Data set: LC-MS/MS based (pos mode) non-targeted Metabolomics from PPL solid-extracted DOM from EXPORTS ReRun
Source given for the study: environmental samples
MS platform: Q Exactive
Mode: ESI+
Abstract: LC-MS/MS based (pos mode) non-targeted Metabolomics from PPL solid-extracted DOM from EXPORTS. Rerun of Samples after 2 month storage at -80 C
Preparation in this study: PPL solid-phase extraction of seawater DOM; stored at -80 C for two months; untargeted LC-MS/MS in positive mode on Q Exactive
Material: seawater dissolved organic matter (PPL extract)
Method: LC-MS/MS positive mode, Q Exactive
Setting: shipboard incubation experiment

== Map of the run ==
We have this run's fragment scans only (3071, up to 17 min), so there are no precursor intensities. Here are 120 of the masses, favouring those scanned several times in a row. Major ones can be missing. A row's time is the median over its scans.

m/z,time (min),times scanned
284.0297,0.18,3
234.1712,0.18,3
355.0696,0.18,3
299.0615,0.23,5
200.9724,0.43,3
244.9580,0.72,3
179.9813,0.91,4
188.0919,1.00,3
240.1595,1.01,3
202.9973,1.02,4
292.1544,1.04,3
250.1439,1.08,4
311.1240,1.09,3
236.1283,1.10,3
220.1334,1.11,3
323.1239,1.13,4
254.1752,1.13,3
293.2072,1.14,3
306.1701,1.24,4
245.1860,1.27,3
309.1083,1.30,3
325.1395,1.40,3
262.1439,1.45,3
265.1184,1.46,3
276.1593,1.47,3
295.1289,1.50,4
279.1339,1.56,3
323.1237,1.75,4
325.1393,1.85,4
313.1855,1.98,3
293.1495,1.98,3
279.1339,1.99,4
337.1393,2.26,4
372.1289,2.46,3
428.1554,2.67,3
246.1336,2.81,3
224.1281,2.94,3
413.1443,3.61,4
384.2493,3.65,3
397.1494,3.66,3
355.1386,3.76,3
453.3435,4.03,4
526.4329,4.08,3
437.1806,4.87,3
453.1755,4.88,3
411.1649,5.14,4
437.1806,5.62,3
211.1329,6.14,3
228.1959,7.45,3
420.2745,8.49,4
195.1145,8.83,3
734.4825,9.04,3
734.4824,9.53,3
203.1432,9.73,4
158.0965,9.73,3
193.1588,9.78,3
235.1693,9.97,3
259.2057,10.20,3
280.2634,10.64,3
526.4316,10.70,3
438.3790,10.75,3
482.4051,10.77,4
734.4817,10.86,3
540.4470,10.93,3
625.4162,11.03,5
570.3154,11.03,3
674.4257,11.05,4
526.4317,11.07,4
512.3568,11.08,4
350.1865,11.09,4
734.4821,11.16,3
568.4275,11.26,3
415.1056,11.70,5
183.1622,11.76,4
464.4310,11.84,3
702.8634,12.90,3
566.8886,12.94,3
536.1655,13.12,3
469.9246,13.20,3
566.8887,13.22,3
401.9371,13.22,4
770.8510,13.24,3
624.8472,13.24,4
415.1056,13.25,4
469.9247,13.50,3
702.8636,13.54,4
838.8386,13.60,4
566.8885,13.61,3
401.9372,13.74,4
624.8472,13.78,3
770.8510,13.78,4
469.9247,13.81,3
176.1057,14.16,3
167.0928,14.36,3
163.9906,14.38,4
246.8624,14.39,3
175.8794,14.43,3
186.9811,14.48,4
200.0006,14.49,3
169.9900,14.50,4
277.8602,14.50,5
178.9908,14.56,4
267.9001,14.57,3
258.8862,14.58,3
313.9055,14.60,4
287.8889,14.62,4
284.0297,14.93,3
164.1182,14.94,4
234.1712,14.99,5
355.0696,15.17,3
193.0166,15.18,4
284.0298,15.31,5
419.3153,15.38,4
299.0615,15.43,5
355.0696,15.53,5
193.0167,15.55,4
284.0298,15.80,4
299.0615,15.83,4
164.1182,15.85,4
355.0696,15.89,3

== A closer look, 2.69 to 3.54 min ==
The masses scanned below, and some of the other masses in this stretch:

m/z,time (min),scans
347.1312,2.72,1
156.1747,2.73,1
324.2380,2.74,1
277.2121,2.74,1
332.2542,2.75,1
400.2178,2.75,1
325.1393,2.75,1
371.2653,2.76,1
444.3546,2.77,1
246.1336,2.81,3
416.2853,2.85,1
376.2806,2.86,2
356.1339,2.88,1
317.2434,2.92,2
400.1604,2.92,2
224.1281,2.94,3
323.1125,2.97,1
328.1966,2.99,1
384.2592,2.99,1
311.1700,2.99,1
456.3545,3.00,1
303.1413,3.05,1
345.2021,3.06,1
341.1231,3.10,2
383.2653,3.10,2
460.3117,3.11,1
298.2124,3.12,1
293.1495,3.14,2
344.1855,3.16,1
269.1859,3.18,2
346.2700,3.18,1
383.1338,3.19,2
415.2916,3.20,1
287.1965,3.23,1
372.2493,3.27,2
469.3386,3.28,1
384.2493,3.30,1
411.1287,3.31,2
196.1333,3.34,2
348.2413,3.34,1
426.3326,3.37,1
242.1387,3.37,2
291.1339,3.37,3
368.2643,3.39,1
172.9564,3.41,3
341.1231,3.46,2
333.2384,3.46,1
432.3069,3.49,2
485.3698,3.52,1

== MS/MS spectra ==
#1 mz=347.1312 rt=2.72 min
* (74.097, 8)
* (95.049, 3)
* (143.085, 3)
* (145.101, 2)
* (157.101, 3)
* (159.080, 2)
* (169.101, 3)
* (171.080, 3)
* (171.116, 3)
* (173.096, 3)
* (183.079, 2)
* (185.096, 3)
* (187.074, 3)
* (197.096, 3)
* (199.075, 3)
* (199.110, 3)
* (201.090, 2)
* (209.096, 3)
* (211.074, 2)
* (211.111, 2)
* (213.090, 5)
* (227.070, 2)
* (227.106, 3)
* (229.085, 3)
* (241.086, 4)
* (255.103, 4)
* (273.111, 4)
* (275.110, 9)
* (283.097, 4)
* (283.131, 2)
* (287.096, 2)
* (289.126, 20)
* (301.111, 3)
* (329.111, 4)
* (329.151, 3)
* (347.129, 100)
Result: Small ions: 95.049 C6H7O+, 74.097 C4H12N+.

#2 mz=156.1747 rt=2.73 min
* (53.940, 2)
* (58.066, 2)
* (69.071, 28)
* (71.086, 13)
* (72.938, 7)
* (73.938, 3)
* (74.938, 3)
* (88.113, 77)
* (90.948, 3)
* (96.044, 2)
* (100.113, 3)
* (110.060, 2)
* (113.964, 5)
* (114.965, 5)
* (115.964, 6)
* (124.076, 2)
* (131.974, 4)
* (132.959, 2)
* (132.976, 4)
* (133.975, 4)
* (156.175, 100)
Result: Ion formula probably C10H22N+. The call may need more than this one scan. Confidence 0.83.
Peaks: m/z 156.175 precursor | m/z 88.113 C5H14N+ | m/z 71.086 C5H11+ | m/z 69.071 C5H9+

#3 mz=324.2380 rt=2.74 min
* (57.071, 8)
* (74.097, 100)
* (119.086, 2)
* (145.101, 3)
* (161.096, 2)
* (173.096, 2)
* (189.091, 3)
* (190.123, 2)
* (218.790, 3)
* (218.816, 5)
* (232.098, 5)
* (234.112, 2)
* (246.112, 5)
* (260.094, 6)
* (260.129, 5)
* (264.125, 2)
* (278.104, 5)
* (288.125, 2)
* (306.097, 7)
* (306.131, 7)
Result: Ion formula probably C15H34NO6+. Confidence 0.67.
Peaks: m/z 74.097 C4H12N+ | m/z 57.071 C4H9+

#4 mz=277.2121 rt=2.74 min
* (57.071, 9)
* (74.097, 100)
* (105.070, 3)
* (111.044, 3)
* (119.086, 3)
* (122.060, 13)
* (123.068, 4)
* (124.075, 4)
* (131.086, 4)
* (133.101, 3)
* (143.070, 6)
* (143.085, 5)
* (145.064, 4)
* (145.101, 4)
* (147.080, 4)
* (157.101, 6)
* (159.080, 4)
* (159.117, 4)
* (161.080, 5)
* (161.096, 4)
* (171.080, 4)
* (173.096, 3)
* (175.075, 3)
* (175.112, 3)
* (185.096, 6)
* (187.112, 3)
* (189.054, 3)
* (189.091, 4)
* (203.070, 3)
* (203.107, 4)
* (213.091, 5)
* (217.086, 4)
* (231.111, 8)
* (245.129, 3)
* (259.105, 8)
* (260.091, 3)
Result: Small ions: 74.097 C4H12N+. Formula candidates: C13H29N2O4+ 0.26.

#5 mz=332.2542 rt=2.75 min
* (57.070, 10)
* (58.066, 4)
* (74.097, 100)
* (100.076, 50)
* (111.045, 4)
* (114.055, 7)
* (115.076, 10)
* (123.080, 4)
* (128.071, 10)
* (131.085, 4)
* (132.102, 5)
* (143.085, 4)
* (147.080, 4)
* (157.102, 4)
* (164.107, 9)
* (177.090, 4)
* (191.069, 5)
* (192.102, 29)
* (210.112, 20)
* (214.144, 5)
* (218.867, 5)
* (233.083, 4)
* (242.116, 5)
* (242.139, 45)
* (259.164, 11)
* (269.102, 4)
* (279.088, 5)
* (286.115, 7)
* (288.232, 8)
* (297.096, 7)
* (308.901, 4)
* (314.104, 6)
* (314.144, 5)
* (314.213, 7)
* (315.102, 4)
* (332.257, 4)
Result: Small ions: 128.071 C6H10NO2+, 115.076 C6H11O2+, 114.055 C5H8NO2+, 100.076 C5H10NO+, 74.097 C4H12N+, 57.070 C4H9+. Formula candidates: C16H34N3O4+ 0.17.

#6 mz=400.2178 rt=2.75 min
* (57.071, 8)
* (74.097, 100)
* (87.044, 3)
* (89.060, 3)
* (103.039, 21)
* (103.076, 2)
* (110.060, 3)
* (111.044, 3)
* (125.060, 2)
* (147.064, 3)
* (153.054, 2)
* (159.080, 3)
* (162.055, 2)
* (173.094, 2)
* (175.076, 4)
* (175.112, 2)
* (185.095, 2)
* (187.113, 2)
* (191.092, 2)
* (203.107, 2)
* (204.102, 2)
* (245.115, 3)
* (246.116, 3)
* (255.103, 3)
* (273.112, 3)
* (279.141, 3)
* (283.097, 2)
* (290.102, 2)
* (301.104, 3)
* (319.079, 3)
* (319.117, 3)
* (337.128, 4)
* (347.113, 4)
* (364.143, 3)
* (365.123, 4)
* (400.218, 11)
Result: Ion formula probably C16H34NO10+. The call may need more than this one scan. Confidence 0.66.
Peaks: m/z 400.218 precursor | m/z 175.076 C11H11O2+ | m/z 103.039 C4H7O3+ | m/z 57.071 C4H9+

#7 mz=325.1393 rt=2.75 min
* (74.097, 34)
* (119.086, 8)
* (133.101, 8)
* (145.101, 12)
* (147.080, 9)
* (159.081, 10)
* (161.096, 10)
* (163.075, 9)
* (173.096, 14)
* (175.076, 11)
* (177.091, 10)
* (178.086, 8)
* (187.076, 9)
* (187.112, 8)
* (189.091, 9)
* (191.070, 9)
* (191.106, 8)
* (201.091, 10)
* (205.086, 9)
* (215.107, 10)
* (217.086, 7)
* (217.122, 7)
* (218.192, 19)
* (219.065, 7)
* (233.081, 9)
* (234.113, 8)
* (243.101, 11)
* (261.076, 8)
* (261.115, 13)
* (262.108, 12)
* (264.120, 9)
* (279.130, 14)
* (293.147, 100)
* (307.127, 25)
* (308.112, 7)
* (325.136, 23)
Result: Ion formula probably C15H21N2O6+. A better scan would help confirm this.

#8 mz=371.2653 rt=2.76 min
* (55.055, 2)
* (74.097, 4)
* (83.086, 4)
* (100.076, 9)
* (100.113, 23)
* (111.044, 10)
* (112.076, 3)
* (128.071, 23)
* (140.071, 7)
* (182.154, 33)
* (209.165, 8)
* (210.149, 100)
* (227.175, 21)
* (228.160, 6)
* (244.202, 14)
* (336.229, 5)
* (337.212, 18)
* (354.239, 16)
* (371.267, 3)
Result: Likely N'-[6-[(6-amino-6-oxohexanoyl)amino]hexyl]hexanediamide, NC(=O)CCCCC(=O)NCCCCCCNC(=O)CCCCC(N)=O (C18H34N4O4, [M+H]+). Confidence 0.76.
Structure candidates for C18H34N4O4 [M+H]+, most likely first: N'-[6-[(6-amino-6-oxohexanoyl)amino]hexyl]hexanediamide, NC(=O)CCCCC(=O)NCCCCCCNC(=O)CCCCC(N)=O, p=76% | something else, p=24%
Peaks: m/z 371.267 precursor | m/z 354.239 C18H32N3O4+ | m/z 336.229 C18H30N3O3+ | m/z 244.202 C12H26N3O2+ from *NCCCCCCNC(=O)CCCCC(N)=O | m/z 228.160 C12H22NO3+ | m/z 227.175 C12H23N2O2+ from *CCCCCCNC(=O)CCCCC(N)=O | m/z 210.149 C12H20NO2+ | m/z 209.165 C12H21N2O+ | m/z 182.154 C11H20NO+ | m/z 140.071 C7H10NO2+ | m/z 128.071 C6H10NO2+ from *C(=O)CCCCC(N)=O | m/z 111.044 C6H7O2+ | m/z 100.113 C6H14N+ | m/z 100.076 C5H10NO+ from *CCCCC(N)=O

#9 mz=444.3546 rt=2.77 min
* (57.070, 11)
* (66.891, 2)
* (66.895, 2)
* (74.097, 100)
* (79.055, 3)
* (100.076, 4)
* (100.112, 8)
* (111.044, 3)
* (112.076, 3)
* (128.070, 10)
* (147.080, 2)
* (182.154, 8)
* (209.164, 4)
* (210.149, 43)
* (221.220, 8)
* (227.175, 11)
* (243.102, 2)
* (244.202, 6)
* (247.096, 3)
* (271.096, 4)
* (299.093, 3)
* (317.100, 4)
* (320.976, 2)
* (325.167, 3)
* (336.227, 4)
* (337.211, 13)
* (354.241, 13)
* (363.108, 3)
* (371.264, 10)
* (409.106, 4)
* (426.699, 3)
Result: Small ions: 100.112 C6H14N+, 74.097 C4H12N+, 57.070 C4H9+.

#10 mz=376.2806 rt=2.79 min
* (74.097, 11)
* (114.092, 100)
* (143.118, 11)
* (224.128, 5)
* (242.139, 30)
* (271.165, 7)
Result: Ion formula probably C18H38N3O5+. This ion alone may not settle the call. Confidence 0.77.
Peaks: m/z 143.118 C7H15N2O+ | m/z 114.092 C6H12NO+ | m/z 74.097 C4H12N+

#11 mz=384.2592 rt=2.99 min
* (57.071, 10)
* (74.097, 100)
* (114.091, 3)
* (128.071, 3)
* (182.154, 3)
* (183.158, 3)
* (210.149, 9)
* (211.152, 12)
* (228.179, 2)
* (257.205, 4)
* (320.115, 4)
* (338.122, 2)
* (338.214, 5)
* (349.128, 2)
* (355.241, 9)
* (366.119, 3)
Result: Small ions: 74.097 C4H12N+. Formula candidates: C17H38NO8+ 0.37.

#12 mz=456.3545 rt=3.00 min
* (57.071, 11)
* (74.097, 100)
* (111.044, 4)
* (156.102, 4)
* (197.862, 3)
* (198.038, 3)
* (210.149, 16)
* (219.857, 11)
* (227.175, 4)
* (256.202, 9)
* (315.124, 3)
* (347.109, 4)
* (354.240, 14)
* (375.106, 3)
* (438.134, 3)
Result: Small ions: 74.097 C4H12N+, 57.071 C4H9+.

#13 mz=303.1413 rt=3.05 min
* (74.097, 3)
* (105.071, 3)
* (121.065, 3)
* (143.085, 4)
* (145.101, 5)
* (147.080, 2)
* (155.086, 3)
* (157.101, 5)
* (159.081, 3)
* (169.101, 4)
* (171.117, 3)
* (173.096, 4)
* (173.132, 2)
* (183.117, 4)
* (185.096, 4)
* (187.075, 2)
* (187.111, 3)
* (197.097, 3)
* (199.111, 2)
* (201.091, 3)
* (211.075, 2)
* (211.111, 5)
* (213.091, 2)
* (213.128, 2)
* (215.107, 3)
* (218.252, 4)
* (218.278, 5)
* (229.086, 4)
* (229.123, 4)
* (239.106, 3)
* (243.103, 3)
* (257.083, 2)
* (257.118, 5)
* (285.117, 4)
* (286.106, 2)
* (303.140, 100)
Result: Likely calcium adduct ion: CaC12H27N2O2S+. Confidence 0.51.

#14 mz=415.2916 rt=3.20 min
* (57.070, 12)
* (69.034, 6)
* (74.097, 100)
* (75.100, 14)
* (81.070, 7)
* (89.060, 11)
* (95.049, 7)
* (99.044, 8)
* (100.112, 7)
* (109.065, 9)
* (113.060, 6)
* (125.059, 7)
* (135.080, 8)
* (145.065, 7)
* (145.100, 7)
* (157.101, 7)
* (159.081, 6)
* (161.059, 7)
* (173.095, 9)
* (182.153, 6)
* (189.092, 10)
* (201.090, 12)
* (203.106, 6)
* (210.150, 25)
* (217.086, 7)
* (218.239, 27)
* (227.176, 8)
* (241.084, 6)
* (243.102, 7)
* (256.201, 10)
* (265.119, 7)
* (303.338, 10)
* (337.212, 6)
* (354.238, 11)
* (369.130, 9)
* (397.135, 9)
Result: The ion is C20H39N4O5+. A better scan would help confirm this. Confidence 0.92.
Peaks: m/z 227.176 C12H23N2O2+ | m/z 217.086 C13H13O3+ | m/z 210.150 C12H20NO2+ | m/z 201.090 C11H11N3O+• | m/z 189.092 C12H13O2+ | m/z 161.059 C10H9O2+ | m/z 159.081 C11H11O+ | m/z 145.065 C10H9O+ | m/z 135.080 C9H11O+ | m/z 125.059 C7H9O2+ | m/z 113.060 C6H9O2+ | m/z 109.065 C7H9O+ | m/z 100.112 C6H14N+ | m/z 99.044 C5H7O2+ | m/z 95.049 C6H7O+ | m/z 81.070 C6H9+ | m/z 74.097 C4H12N+ | m/z 69.034 C4H5O+ | m/z 57.070 C4H9+

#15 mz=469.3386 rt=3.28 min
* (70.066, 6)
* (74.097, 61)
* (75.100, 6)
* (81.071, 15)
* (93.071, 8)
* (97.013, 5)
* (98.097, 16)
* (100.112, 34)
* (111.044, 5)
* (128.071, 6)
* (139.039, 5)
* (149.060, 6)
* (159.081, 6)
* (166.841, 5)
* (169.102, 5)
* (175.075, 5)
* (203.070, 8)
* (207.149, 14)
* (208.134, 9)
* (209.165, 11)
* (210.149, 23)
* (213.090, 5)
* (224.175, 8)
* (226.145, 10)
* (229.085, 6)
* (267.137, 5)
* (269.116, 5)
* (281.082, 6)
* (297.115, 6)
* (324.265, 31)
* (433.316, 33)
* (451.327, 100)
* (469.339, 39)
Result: C24H45N4O5+; most likely C24H44N4O5 as [M+H]+. No structure assigned. Confidence 0.88. Class: Lactams.
Peaks: m/z 469.339 precursor | m/z 324.265 C18H34N3O2+ | m/z 226.145 C12H20NO3+ | m/z 210.149 C12H20NO2+ | m/z 209.165 C12H21N2O+ | m/z 208.134 C12H18NO2+ | m/z 207.149 C12H19N2O+ | m/z 203.070 C12H11O3+ | m/z 169.102 C13H13+ | m/z 159.081 C11H11O+ | m/z 149.060 C9H9O2+ | m/z 139.039 C7H7O3+ | m/z 128.071 C6H10NO2+ | m/z 111.044 C6H7O2+ | m/z 100.112 C6H14N+ | m/z 98.097 C6H12N+ | m/z 93.071 C7H9+ | m/z 81.071 C6H9+ | m/z 74.097 C4H12N+ | m/z 70.066 C4H8N+

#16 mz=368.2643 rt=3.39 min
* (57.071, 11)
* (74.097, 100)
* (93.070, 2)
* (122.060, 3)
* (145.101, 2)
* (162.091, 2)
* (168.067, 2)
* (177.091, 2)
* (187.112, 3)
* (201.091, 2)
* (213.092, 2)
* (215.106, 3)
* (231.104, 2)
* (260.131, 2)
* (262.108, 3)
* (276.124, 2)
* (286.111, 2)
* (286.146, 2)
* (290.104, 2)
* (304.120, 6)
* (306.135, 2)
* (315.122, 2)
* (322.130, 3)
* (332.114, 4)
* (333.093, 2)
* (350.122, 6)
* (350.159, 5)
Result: Small ions: 74.097 C4H12N+. Formula candidates: C17H38NO7+ 0.29.

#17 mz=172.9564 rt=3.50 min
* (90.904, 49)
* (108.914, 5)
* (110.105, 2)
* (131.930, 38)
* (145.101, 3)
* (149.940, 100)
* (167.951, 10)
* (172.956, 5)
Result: Likely inorganic or metal-containing ion. Confidence 0.80.

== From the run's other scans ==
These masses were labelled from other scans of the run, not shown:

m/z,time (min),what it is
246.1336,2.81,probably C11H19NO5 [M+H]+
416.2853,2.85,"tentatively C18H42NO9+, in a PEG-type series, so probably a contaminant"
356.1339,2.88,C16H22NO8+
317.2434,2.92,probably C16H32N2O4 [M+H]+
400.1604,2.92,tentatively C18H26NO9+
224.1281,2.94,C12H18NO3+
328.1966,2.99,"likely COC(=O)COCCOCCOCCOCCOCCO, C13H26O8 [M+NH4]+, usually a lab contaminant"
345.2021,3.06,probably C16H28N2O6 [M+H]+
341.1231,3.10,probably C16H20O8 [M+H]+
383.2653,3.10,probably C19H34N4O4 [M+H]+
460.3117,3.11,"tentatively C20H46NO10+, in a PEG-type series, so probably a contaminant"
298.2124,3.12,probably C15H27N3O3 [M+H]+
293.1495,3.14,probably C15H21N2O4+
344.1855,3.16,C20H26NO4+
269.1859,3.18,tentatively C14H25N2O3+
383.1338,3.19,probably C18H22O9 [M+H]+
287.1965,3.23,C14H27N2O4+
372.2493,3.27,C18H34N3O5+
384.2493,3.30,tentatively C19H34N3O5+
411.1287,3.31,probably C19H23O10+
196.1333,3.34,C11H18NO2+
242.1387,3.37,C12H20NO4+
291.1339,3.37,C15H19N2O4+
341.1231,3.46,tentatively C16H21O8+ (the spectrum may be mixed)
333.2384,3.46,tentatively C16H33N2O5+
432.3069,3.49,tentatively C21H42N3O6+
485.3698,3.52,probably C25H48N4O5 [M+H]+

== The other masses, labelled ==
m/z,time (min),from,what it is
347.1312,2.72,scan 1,unassigned
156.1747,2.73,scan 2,tentatively C10H22N+
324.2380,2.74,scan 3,tentatively C15H34NO6+
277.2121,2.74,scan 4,unassigned
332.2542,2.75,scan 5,unassigned
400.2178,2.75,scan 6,tentatively C16H34NO10+
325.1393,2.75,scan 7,tentatively C15H21N2O6+
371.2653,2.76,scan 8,"likely N'-[6-[(6-amino-6-oxohexanoyl)amino]hexyl]hexanediamide, C18H34N4O4 [M+H]+, usually a lab contaminant"
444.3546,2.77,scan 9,unassigned
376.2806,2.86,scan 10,tentatively C18H38N3O5+
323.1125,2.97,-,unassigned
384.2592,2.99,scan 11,unassigned
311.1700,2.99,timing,"probably [M+H]+ of the molecule that gives 328.1966 (likely COC(=O)COCCOCCOCCOCCOCCO), usually a lab contaminant"
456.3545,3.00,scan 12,unassigned
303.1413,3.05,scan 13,probably a calcium adduct ion
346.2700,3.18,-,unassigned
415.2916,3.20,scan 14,probably C20H39N4O5+
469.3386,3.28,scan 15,probably C24H44N4O5 [M+H]+
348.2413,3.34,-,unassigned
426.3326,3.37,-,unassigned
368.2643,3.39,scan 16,unassigned
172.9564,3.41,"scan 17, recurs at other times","probably an inorganic or metal-containing ion (perhaps background, or a peak's tail)"

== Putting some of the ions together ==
- At 2.99 min, 2 masses probably come from one molecule, likely COC(=O)COCCOCCOCCOCCOCCO (C13H26O8), usually a lab contaminant: 328.1966 [M+NH4]+ and 311.1700 [M+H]+.